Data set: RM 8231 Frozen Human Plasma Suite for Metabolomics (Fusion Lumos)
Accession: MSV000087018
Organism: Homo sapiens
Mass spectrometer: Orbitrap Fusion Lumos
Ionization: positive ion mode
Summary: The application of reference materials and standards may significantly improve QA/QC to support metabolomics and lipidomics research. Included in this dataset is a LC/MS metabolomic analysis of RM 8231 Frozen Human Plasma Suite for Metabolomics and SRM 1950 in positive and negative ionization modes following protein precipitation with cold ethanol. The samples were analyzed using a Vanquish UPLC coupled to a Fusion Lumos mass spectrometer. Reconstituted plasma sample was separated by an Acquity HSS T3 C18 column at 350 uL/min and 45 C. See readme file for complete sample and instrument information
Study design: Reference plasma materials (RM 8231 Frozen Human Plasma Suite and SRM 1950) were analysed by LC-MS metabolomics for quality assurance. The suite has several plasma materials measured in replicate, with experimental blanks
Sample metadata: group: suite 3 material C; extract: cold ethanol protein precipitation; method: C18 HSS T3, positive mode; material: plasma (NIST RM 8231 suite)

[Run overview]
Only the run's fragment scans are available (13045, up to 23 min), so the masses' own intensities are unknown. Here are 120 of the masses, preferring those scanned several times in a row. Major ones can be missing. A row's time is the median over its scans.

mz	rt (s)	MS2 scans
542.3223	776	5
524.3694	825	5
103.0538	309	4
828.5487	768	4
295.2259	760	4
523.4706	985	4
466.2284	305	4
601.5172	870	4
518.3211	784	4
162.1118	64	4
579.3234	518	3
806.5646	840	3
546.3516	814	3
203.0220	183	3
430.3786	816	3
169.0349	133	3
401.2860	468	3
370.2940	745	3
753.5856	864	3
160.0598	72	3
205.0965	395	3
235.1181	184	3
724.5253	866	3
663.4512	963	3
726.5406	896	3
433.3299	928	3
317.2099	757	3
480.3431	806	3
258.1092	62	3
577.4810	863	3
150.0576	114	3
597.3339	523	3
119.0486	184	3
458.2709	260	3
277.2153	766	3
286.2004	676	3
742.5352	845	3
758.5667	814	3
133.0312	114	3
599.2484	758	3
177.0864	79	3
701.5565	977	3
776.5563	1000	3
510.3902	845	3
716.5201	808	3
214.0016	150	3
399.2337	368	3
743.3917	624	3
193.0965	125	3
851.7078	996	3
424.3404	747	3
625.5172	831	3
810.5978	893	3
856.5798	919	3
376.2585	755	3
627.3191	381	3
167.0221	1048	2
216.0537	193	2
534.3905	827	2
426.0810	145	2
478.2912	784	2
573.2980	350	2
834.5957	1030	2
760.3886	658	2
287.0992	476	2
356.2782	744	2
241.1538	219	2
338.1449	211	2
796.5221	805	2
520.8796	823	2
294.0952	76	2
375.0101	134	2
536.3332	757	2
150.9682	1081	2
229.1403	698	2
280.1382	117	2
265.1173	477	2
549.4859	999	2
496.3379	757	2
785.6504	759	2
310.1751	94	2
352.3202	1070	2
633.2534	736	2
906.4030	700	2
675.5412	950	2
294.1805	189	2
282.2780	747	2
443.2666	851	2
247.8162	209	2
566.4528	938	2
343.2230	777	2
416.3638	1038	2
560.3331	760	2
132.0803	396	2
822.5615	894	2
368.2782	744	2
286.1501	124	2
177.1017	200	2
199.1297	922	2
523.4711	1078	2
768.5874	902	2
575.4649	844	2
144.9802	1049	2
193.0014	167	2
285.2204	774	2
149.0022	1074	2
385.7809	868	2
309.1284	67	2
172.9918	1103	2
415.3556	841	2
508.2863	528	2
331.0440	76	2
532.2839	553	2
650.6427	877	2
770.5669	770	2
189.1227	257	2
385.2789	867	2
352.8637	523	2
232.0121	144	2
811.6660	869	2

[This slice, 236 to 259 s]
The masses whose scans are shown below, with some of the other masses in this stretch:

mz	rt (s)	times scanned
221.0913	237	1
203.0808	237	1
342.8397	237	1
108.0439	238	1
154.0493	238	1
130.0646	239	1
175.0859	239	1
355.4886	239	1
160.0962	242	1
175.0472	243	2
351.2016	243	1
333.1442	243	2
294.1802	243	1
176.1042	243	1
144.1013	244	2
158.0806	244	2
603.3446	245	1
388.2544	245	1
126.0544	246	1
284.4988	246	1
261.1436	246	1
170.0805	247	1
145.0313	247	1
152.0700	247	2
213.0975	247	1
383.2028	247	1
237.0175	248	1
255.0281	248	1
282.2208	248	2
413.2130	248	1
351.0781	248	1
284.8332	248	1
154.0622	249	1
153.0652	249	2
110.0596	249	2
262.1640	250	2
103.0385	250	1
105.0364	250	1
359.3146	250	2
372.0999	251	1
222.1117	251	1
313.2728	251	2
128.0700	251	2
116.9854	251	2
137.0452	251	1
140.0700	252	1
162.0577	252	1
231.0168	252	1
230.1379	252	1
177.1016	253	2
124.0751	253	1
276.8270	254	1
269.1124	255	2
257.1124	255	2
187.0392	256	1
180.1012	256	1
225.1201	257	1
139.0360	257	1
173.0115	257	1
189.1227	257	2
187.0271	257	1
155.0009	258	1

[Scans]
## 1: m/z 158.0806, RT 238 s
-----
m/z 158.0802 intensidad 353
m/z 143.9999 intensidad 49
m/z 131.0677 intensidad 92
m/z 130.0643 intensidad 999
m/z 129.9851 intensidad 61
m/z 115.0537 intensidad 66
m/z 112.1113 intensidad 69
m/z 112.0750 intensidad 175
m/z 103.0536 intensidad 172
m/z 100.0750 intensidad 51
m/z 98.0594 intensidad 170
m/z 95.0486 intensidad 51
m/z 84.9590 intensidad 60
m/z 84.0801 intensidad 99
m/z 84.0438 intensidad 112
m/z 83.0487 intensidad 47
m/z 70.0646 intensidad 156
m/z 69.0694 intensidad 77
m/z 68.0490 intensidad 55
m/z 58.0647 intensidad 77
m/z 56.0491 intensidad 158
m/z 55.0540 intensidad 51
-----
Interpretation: The ion is C7H12NO3+.

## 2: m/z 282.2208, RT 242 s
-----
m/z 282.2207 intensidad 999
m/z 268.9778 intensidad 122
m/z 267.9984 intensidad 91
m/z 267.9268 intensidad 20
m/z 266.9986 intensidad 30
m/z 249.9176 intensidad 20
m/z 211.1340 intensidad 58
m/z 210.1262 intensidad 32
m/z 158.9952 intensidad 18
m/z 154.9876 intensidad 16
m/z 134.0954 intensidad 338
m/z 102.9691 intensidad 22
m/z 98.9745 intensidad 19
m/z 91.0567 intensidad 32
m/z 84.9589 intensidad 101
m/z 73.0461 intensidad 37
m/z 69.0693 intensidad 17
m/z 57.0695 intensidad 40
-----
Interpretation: The ion is C20H28N+. Class: Benzene and substituted derivatives.
Peak assignments:
  282.2207 = C20H28N+ precursor
  211.1340 = C15H17N+•
  210.1262 = C15H16N+
  134.0954 = C9H12N+
  69.0693 = C5H9+
  57.0695 = C4H9+
Possible structures for C20H27N [M+H]+ (probability):
  N-phenyl-4-(2,4,4-trimethylpentan-2-yl)aniline, CC(C)(C)CC(C)(C)c1ccc(Nc2ccccc2)cc1, p=14%
  DBDPA, CC(C)(C)c1ccc(Nc2ccc(C(C)(C)C)cc2)cc1, p=4%
  other, p=82%

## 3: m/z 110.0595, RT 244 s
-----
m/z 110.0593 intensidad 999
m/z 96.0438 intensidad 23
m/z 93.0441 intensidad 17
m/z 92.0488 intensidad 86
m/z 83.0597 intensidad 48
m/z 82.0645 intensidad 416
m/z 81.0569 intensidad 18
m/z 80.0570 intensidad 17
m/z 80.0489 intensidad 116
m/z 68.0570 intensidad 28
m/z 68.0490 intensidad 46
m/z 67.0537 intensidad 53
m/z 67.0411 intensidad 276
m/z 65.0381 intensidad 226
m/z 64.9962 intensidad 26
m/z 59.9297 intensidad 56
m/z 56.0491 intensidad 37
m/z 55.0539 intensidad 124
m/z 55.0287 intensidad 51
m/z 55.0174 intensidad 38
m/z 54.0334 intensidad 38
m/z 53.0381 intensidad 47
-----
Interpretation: The ion is C6H8NO+. Possibly formed in the source.
Peak assignments:
  110.0593 = C6H8NO+ precursor
  96.0438 = C5H6NO+
  92.0488 = C6H6N+
  82.0645 = C5H8N+
  80.0489 = C5H6N+
  68.0490 = C4H6N+
  67.0537 = C5H7+
  65.0381 = C5H5+
  56.0491 = C3H6N+
  55.0539 = C4H7+
  55.0174 = C3H3O+
  54.0334 = C3H4N+
  53.0381 = C4H5+

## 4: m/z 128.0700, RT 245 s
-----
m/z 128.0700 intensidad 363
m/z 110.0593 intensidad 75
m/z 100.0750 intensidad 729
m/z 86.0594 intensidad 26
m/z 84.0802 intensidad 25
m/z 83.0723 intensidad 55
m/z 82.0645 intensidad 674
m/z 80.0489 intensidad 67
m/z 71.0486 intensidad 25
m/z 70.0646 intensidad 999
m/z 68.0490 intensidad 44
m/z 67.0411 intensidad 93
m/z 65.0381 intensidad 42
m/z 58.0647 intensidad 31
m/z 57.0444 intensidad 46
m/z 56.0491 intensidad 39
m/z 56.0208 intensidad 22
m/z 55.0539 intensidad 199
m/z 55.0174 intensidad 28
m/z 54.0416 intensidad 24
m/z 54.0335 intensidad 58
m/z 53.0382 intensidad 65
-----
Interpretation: The ion is C6H10NO2+.
Peak assignments:
  128.0700 = C6H10NO2+ precursor
  110.0593 = C6H8NO+
  100.0750 = C5H10NO+
  82.0645 = C5H8N+
  80.0489 = C5H6N+
  70.0646 = C4H8N+
  68.0490 = C4H6N+
  65.0381 = C5H5+
  55.0539 = C4H7+
  54.0335 = C3H4N+
  53.0382 = C4H5+

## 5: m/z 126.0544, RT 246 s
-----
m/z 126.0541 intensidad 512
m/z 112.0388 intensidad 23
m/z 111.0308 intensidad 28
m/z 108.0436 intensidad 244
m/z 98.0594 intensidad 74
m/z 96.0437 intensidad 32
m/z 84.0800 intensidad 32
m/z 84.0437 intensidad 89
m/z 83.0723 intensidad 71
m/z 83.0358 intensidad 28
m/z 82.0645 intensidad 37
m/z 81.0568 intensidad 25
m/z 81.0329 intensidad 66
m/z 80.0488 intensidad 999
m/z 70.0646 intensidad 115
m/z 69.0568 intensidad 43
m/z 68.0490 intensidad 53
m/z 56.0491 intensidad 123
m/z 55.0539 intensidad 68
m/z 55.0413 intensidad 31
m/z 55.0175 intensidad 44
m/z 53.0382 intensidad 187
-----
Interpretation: The ion is C6H8NO2+.
Peak assignments:
  126.0541 = C6H8NO2+ precursor
  108.0436 = C6H6NO+
  98.0594 = C5H8NO+
  84.0437 = C4H6NO+
  81.0329 = C5H5O+
  80.0488 = C5H6N+
  70.0646 = C4H8N+
  68.0490 = C4H6N+
  56.0491 = C3H6N+
  55.0539 = C4H7+
  55.0175 = C3H3O+
  53.0382 = C4H5+

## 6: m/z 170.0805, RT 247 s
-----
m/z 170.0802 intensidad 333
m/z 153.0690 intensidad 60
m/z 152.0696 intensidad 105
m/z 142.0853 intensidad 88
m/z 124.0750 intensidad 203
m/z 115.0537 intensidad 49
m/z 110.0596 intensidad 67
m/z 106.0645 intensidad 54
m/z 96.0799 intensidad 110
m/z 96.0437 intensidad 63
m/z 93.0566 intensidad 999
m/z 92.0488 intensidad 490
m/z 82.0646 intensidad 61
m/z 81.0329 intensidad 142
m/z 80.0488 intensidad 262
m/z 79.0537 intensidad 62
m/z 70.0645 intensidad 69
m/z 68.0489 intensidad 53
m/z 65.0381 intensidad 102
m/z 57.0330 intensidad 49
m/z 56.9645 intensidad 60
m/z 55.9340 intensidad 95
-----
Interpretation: Likely formula C8H11NO3 ([M+H]+, ion C8H12NO3+).
Peak assignments:
  170.0802 = C8H12NO3+ precursor
  152.0696 = C8H10NO2+
  142.0853 = C7H12NO2+
  124.0750 = C7H10NO+
  110.0596 = C6H8NO+
  106.0645 = C7H8N+
  96.0799 = C6H10N+
  96.0437 = C5H6NO+
  93.0566 = C6H7N+•
  92.0488 = C6H6N+
  82.0646 = C5H8N+
  81.0329 = C5H5O+
  80.0488 = C5H6N+
  79.0537 = C6H7+
  70.0645 = C4H8N+
  68.0489 = C4H6N+
  65.0381 = C5H5+
  57.0330 = C3H5O+
Possible structures for C8H11NO3 [M+H]+ (probability):
  pyridoxine, Cc1ncc(CO)c(CO)c1O, p=12%
  2-hydroxy-1-[1-(2-hydroxyethyl)pyrrol-2-yl]ethanone, O=C(CO)c1cccn1CCO, p=6%
  7-(hydroxymethyl)-2,3-dihydro-1H-pyrrolizine-1,2-diol, OCc1ccn2c1C(O)C(O)C2, p=4%
  other, p=78%

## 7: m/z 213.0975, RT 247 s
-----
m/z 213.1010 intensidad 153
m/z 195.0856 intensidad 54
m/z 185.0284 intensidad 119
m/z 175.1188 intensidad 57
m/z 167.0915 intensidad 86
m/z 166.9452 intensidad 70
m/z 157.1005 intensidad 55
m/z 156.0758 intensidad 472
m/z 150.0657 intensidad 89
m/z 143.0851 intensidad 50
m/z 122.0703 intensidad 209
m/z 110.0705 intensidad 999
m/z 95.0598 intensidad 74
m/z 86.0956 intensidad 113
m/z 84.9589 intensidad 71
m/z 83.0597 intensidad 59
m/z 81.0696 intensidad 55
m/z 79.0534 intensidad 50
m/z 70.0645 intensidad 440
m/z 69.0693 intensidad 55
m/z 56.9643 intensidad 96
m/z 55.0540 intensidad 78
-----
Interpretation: The ion is C8H13N4O3+. Class: Carboxylic acids and derivatives.
Peak assignments:
  195.0856 = C8H11N4O2+
  167.0915 = C7H11N4O+
  156.0758 = C6H10N3O2+
  150.0657 = C7H8N3O+
  122.0703 = C6H8N3+
  110.0705 = C5H8N3+
  95.0598 = C5H7N2+
  86.0956 = C5H12N+
  83.0597 = C4H7N2+
  81.0696 = C6H9+
  79.0534 = C6H7+
  70.0645 = C4H8N+
  69.0693 = C5H9+
  55.0540 = C4H7+

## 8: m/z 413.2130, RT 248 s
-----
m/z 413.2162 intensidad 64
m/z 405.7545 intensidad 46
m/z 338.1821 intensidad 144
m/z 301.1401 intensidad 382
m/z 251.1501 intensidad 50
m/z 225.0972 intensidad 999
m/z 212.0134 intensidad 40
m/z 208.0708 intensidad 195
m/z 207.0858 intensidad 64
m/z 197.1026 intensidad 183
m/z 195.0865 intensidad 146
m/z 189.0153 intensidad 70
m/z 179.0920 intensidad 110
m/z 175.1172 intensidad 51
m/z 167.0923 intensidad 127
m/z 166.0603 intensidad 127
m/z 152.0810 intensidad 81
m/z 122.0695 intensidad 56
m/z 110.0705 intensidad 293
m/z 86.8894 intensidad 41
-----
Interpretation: Likely formula C17H28N6O6 ([M+H]+, ion C17H29N6O6+). Class: Polypeptides.
Peak assignments:
  413.2162 = C17H29N6O6+ precursor
  301.1401 = C16H19N3O3+•
  225.0972 = C9H13N4O3+
  208.0708 = C9H10N3O3+
  197.1026 = C8H13N4O2+
  195.0865 = C8H11N4O2+
  179.0920 = C8H11N4O+
  175.1172 = C6H15N4O2+
  167.0923 = C7H11N4O+
  166.0603 = C7H8N3O2+
  152.0810 = C7H10N3O+
  110.0705 = C5H8N3+
Possible structures for C17H28N6O6 [M+H]+ (probability):
  CC(C)CC(NC(=O)C(Cc1cnc[nH]1)NC(=O)C(N)CO)C(=O)NCC(=O)O (in silico), p=6%
  CCC(C)C(NC(=O)C(Cc1cnc[nH]1)NC(=O)C(N)CO)C(=O)NCC(=O)O (in silico), p=5%
  other, p=89%

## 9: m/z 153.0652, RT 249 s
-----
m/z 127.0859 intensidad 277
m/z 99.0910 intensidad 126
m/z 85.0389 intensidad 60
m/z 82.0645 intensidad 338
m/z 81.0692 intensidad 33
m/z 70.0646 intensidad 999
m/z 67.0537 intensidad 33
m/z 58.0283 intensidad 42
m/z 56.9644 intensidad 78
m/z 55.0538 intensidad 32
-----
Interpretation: The ion is C7H9N2O2+.
Peak assignments:
  85.0389 = C3H5N2O+
  82.0645 = C5H8N+
  70.0646 = C4H8N+
  58.0283 = C2H4NO+

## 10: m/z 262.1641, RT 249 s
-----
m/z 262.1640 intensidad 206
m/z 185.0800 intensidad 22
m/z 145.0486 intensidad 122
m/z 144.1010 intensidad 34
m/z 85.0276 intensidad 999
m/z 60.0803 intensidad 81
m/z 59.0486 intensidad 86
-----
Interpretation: [M+H]+ of CAR 5:0;O, C12H23NO5 (rule-based lipid annotation). Only the carbons, unsaturation and extra oxygens of the chain are known.
Peak assignments:
  262.1640 = C12H24NO5+ precursor
  145.0486 = C6H9O4+
  85.0276 = C4H5O2+
  60.0803 = C3H10N+
  59.0486 = C3H7O+

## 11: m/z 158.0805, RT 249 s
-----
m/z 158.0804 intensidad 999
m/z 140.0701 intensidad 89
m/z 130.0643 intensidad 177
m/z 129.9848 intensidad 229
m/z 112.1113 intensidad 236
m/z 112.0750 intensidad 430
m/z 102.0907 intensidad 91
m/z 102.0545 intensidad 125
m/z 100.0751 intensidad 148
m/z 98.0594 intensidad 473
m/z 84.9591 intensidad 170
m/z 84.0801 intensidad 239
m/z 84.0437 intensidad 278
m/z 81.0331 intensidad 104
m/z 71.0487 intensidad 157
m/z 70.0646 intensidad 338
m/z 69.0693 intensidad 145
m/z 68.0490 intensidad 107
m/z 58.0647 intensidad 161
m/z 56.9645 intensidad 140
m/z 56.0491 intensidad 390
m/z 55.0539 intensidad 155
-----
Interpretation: Likely formula C7H11NO3 ([M+H]+, ion C7H12NO3+).
Peak assignments:
  158.0804 = C7H12NO3+ precursor
  140.0701 = C7H10NO2+
  112.0750 = C6H10NO+
  102.0907 = C5H12NO+
  102.0545 = C4H8NO2+
  100.0751 = C5H10NO+
  98.0594 = C5H8NO+
  84.0801 = C5H10N+
  84.0437 = C4H6NO+
  81.0331 = C5H5O+
  71.0487 = C4H7O+
  70.0646 = C4H8N+
  69.0693 = C5H9+
  68.0490 = C4H6N+
  58.0647 = C3H8N+
  56.0491 = C3H6N+
  55.0539 = C4H7+

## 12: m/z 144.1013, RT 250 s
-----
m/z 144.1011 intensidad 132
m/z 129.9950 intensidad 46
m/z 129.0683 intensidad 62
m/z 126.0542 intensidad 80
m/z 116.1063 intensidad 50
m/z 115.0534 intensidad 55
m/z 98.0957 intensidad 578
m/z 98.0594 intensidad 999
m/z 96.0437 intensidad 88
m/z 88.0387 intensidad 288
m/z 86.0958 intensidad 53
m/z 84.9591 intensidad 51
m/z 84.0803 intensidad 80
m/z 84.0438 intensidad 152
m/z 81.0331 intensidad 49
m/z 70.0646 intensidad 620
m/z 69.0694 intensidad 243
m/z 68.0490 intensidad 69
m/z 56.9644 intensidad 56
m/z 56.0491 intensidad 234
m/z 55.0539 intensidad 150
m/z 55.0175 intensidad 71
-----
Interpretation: The ion is C7H14NO2+.
Peak assignments:
  144.1011 = C7H14NO2+ precursor
  116.1063 = C6H14NO+
  98.0957 = C6H12N+
  98.0594 = C5H8NO+
  96.0437 = C5H6NO+
  88.0387 = C3H6NO2+
  86.0958 = C5H12N+
  84.0803 = C5H10N+
  84.0438 = C4H6NO+
  81.0331 = C5H5O+
  70.0646 = C4H8N+
  69.0694 = C5H9+
  68.0490 = C4H6N+
  56.0491 = C3H6N+
  55.0539 = C4H7+
  55.0175 = C3H3O+

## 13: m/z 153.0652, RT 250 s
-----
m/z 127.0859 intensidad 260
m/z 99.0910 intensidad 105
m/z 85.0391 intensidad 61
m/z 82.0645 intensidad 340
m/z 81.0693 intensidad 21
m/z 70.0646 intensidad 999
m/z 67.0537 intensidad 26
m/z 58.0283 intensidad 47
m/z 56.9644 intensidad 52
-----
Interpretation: The ion is C7H9N2O2+.
Peak assignments:
  85.0391 = C3H5N2O+
  82.0645 = C5H8N+
  70.0646 = C4H8N+
  58.0283 = C2H4NO+

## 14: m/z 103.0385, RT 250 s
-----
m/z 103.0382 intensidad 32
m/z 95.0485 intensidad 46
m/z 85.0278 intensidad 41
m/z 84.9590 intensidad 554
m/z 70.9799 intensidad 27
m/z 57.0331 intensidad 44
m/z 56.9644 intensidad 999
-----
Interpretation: Ion formula probably C4H7O3+. The call may need more than this one scan. Much of the strong signal is not assigned to this ion.

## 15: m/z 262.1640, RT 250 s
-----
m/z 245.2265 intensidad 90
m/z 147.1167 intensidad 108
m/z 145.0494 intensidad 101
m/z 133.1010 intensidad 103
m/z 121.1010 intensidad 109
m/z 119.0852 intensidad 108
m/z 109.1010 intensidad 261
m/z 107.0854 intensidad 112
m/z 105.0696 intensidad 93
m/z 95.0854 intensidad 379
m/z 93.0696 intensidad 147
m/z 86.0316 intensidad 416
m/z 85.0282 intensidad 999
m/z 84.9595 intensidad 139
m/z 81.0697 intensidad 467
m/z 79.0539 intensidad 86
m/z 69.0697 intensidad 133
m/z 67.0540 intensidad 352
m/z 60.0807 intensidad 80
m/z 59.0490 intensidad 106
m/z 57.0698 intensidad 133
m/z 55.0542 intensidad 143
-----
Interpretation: Fragments are those of a acylcarnitine. Mass fits CAR 5:0;O, C12H23NO5, as [M+H]+.
Peak assignments:
  147.1167 = C11H15+
  145.0494 = C6H9O4+
  133.1010 = C10H13+
  121.1010 = C9H13+
  119.0852 = C9H11+
  109.1010 = C8H13+
  107.0854 = C8H11+
  105.0696 = C8H9+
  95.0854 = C7H11+
  93.0696 = C7H9+
  85.0282 = C4H5O2+
  81.0697 = C6H9+
  79.0539 = C6H7+
  69.0697 = C5H9+
  67.0540 = C5H7+
  60.0807 = C3H10N+
  59.0490 = C3H7O+
  57.0698 = C4H9+
  55.0542 = C4H7+

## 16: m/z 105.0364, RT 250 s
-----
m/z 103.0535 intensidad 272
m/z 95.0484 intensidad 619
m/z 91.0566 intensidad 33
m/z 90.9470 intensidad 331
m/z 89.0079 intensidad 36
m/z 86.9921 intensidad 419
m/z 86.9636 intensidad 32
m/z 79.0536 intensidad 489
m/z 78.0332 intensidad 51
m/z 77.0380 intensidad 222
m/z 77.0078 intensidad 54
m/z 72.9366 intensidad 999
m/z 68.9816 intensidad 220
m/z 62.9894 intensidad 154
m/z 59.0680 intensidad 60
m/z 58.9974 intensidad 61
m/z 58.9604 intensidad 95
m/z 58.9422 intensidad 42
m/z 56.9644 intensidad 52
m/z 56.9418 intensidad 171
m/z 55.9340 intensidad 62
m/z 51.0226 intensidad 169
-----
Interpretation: Precursor loses C3H6 to 62.9894. No formula scored well. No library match.

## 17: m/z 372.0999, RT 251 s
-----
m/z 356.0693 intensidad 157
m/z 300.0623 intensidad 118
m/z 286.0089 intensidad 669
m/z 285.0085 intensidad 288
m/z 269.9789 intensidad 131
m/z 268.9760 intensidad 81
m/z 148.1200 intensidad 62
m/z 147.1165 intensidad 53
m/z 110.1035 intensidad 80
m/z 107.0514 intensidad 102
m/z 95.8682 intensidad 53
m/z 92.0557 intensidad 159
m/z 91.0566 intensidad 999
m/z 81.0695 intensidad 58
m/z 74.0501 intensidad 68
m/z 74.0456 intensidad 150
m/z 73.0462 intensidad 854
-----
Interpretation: Likely siloxane background ion. This scan alone may not settle the call.

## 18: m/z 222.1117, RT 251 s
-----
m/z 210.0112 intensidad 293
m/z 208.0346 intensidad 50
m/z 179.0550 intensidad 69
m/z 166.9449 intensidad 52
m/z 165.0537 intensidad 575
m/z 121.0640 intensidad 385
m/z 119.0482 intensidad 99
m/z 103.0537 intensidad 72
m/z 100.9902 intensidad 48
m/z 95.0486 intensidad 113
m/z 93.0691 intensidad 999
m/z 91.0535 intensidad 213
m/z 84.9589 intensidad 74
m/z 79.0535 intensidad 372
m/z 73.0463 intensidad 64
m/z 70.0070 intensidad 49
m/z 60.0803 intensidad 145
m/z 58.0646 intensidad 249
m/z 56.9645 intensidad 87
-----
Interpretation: The ion is C12H16NO3+.
Peak assignments:
  165.0537 = C9H9O3+
  121.0640 = C8H9O+
  119.0482 = C8H7O+
  103.0537 = C8H7+
  95.0486 = C6H7O+
  93.0691 = C7H9+
  91.0535 = C7H7+
  79.0535 = C6H7+
  60.0803 = C3H10N+
  58.0646 = C3H8N+
Possible structures for C12H15NO3 [M+H]+ (probability):
  hydrocotarnine, COc1c2c(cc3c1OCO3)CCN(C)C2, p=11%
  other, p=89%

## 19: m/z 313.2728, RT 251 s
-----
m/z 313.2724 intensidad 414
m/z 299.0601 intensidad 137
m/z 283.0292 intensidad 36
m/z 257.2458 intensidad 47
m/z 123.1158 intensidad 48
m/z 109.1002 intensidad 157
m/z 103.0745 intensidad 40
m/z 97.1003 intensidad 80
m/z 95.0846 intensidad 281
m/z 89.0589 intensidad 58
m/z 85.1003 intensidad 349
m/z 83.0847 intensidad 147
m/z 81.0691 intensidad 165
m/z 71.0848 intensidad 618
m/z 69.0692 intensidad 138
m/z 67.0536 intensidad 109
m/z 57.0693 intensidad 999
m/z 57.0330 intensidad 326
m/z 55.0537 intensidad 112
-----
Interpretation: [M+H-H2O]+ of MG 16:0, C19H38O4.
Peak assignments:
  313.2724 = C19H37O3+ precursor
  257.2458 = C16H33O2+
  123.1158 = C9H15+
  109.1002 = C8H13+
  103.0745 = C5H11O2+
  97.1003 = C7H13+
  95.0846 = C7H11+
  85.1003 = C6H13+
  83.0847 = C6H11+
  81.0691 = C6H9+
  71.0848 = C5H11+
  69.0692 = C5H9+
  67.0536 = C5H7+
  57.0693 = C4H9+
  57.0330 = C3H5O+
  55.0537 = C4H7+

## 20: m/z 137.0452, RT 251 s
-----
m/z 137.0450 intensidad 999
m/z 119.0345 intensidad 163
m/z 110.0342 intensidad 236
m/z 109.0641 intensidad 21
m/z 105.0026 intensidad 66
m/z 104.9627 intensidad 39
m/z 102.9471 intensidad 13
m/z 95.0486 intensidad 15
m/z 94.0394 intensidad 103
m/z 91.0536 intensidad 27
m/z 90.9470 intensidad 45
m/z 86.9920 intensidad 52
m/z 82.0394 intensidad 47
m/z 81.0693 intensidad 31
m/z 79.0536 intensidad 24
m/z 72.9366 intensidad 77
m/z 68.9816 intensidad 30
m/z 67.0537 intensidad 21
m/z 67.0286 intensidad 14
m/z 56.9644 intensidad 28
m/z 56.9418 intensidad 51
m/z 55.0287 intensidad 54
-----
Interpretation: Likely formula C5H4N4O ([M+H]+, ion C5H5N4O+).
Peak assignments:
  137.0450 = C5H5N4O+ precursor
  119.0345 = C5H3N4+
  110.0342 = C4H4N3O+
  94.0394 = C4H4N3+
  82.0394 = C3H4N3+
  67.0286 = C3H3N2+
  55.0287 = C2H3N2+
Possible structures for C5H4N4O [M+H]+ (probability):
  Hypoxanthine, Oc1ncnc2nc[nH]c12, p=26%
  Allopurinol, Oc1ncnc2n[nH]cc12, p=11%
  9-hydroxypurine, On1cnc2cncnc21, p=5%
  other, p=58%

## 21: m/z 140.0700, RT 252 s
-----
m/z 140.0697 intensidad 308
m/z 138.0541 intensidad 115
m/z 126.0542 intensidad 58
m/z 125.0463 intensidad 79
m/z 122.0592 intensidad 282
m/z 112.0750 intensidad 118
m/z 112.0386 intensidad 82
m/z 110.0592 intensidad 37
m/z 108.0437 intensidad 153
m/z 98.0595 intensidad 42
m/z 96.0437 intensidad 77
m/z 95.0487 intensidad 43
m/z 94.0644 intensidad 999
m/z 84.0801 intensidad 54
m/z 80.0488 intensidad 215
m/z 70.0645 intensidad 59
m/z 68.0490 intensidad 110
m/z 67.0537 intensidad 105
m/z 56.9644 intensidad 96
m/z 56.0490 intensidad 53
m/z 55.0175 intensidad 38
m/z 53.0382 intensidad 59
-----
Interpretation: The ion is C7H10NO2+.
Peak assignments:
  140.0697 = C7H10NO2+ precursor
  126.0542 = C6H8NO2+
  122.0592 = C7H8NO+
  112.0750 = C6H10NO+
  112.0386 = C5H6NO2+
  108.0437 = C6H6NO+
  98.0595 = C5H8NO+
  96.0437 = C5H6NO+
  95.0487 = C6H7O+
  94.0644 = C6H8N+
  84.0801 = C5H10N+
  80.0488 = C5H6N+
  70.0645 = C4H8N+
  68.0490 = C4H6N+
  67.0537 = C5H7+
  56.0490 = C3H6N+
  53.0382 = C4H5+

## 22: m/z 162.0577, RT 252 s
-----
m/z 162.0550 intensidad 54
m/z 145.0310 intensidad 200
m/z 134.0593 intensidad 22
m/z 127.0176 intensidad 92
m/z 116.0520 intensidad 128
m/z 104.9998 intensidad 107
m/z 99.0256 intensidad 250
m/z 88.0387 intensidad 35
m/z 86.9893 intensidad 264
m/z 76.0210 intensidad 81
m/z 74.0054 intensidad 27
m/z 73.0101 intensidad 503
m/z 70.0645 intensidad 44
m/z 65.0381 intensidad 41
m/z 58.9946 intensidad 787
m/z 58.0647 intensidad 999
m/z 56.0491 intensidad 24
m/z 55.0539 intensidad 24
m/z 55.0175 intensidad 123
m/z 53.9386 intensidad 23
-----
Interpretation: Likely formula C6H11NO2S ([M+H]+, ion C6H12NO2S+). Class: Carboxylic acids and derivatives.
Peak assignments:
  145.0310 = C6H9O2S+
  116.0520 = C5H10NS+
  104.9998 = C3H5O2S+
  99.0256 = C5H7S+
  86.9893 = C3H3OS+
  76.0210 = C2H6NS+
  73.0101 = C3H5S+
  70.0645 = C4H8N+
  65.0381 = C5H5+
  58.9946 = C2H3S+
  58.0647 = C3H8N+
  55.0175 = C3H3O+
Possible structures for C6H11NO2S [M+H]+ (probability):
  CC1(C)NC(C(=O)O)CS1, p=29%
  2-ethyl-1,3-thiazolidine-4-carboxylic acid, CCC1NC(C(=O)O)CS1, p=24%
  6-methylthiomorpholine-3-carboxylic acid, CC1CNC(C(=O)O)CS1, p=4%
  other, p=43%

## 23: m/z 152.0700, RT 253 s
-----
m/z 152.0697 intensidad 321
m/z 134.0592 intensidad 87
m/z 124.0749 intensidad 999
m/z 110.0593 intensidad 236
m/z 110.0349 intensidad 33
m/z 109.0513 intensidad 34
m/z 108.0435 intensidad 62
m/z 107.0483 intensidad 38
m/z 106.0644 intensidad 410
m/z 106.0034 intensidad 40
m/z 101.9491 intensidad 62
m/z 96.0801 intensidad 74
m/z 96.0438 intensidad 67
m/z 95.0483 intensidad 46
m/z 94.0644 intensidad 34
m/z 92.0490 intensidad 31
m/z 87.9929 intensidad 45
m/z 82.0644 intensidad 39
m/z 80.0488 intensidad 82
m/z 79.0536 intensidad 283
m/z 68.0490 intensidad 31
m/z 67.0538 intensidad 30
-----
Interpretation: The ion is C8H10NO2+.
Peak assignments:
  152.0697 = C8H10NO2+ precursor
  134.0592 = C8H8NO+
  124.0749 = C7H10NO+
  110.0593 = C6H8NO+
  108.0435 = C6H6NO+
  106.0644 = C7H8N+
  96.0801 = C6H10N+
  96.0438 = C5H6NO+
  95.0483 = C6H7O+
  80.0488 = C5H6N+
  79.0536 = C6H7+

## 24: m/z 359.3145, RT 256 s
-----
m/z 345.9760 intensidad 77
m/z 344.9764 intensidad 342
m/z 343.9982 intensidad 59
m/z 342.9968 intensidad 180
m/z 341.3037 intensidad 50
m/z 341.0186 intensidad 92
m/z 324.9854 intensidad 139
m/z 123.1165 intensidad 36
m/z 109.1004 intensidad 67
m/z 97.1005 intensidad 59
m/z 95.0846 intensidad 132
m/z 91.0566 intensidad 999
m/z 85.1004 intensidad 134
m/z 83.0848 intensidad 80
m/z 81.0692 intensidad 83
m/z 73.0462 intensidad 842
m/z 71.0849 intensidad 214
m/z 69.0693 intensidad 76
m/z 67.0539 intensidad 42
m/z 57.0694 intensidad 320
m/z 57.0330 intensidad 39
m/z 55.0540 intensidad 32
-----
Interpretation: The ion is C21H43O4+. Much of the strong signal is not assigned to this ion.

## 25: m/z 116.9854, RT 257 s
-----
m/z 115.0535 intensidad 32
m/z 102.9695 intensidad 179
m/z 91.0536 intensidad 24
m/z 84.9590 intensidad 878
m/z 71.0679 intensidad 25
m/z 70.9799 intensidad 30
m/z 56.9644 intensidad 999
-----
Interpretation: Likely inorganic or metal-containing ion.

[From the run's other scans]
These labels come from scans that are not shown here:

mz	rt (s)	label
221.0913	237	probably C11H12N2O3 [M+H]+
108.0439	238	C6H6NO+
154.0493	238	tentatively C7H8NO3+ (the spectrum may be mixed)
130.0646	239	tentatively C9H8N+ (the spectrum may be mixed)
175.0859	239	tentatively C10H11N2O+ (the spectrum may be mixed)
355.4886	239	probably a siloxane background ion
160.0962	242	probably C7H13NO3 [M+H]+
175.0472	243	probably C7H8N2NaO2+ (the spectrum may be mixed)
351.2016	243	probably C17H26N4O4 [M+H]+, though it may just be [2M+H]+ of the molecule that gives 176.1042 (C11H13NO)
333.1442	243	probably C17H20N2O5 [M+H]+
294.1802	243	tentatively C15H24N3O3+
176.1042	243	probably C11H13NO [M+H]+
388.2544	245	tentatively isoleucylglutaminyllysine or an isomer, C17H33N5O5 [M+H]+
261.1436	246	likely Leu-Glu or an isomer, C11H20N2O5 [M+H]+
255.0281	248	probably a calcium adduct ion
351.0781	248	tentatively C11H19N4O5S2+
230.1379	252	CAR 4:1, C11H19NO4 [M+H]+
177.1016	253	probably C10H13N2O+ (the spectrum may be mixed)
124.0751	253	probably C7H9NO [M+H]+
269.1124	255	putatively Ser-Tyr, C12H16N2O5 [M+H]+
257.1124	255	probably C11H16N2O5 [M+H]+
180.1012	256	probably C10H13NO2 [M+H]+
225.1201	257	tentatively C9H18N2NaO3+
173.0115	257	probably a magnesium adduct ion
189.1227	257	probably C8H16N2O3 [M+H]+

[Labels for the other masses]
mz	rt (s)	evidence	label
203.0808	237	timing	probably [M+H-H2O]+ of the molecule that gives 221.0913 (C11H12N2O3)
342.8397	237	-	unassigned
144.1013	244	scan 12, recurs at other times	C7H14NO2+ (perhaps background, or a peak's tail)
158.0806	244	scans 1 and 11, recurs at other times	probably C7H11NO3 [M+H]+ (perhaps background, or a peak's tail)
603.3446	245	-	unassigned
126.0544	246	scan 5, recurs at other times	C6H8NO2+ (perhaps background, or a peak's tail)
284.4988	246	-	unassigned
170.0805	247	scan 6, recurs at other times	probably C8H11NO3 [M+H]+ (perhaps background, or a peak's tail)
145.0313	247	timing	probably [M+H-NH3]+ of the molecule that gives 162.0577 (C6H11NO2S)
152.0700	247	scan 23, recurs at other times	C8H10NO2+ (perhaps background, or a peak's tail)
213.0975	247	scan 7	C8H13N4O3+
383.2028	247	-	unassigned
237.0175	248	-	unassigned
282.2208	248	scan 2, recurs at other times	C20H28N+ (perhaps background, or a peak's tail)
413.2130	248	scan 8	probably C17H28N6O6 [M+H]+
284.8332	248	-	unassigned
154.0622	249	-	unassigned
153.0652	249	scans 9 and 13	C7H9N2O2+
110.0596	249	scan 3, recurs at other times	C6H8NO+ (perhaps background, or a peak's tail)
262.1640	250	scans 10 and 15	CAR 5:0;O, C12H23NO5 [M+H]+
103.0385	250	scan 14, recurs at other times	tentatively C4H7O3+ (the spectrum may be mixed) (perhaps background, or a peak's tail)
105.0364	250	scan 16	unassigned
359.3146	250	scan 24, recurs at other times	probably C21H43O4+ (the spectrum may be mixed) (perhaps background, or a peak's tail)
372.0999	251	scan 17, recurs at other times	probably a siloxane background ion (perhaps background, or a peak's tail)
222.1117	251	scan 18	C12H16NO3+
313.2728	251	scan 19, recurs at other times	MG 16:0, C19H38O4 [M+H-H2O]+ (perhaps background, or a peak's tail)
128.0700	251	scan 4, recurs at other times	C6H10NO2+ (perhaps background, or a peak's tail)
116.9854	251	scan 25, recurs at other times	probably an inorganic or metal-containing ion (perhaps background, or a peak's tail)
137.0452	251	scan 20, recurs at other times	probably C5H4N4O [M+H]+ (perhaps background, or a peak's tail)
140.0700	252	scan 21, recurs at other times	C7H10NO2+ (perhaps background, or a peak's tail)
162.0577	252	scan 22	probably C6H11NO2S [M+H]+
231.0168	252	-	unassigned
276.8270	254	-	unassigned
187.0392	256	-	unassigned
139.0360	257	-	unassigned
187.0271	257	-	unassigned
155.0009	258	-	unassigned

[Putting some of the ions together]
- At 237 s, 2 masses probably come from one molecule, C11H12N2O3: 221.0913 [M+H]+ and 203.0808 [M+H-H2O]+.
- At 252 s, 2 masses probably come from one molecule, C6H11NO2S: 162.0577 [M+H]+ and 145.0313 [M+H-NH3]+.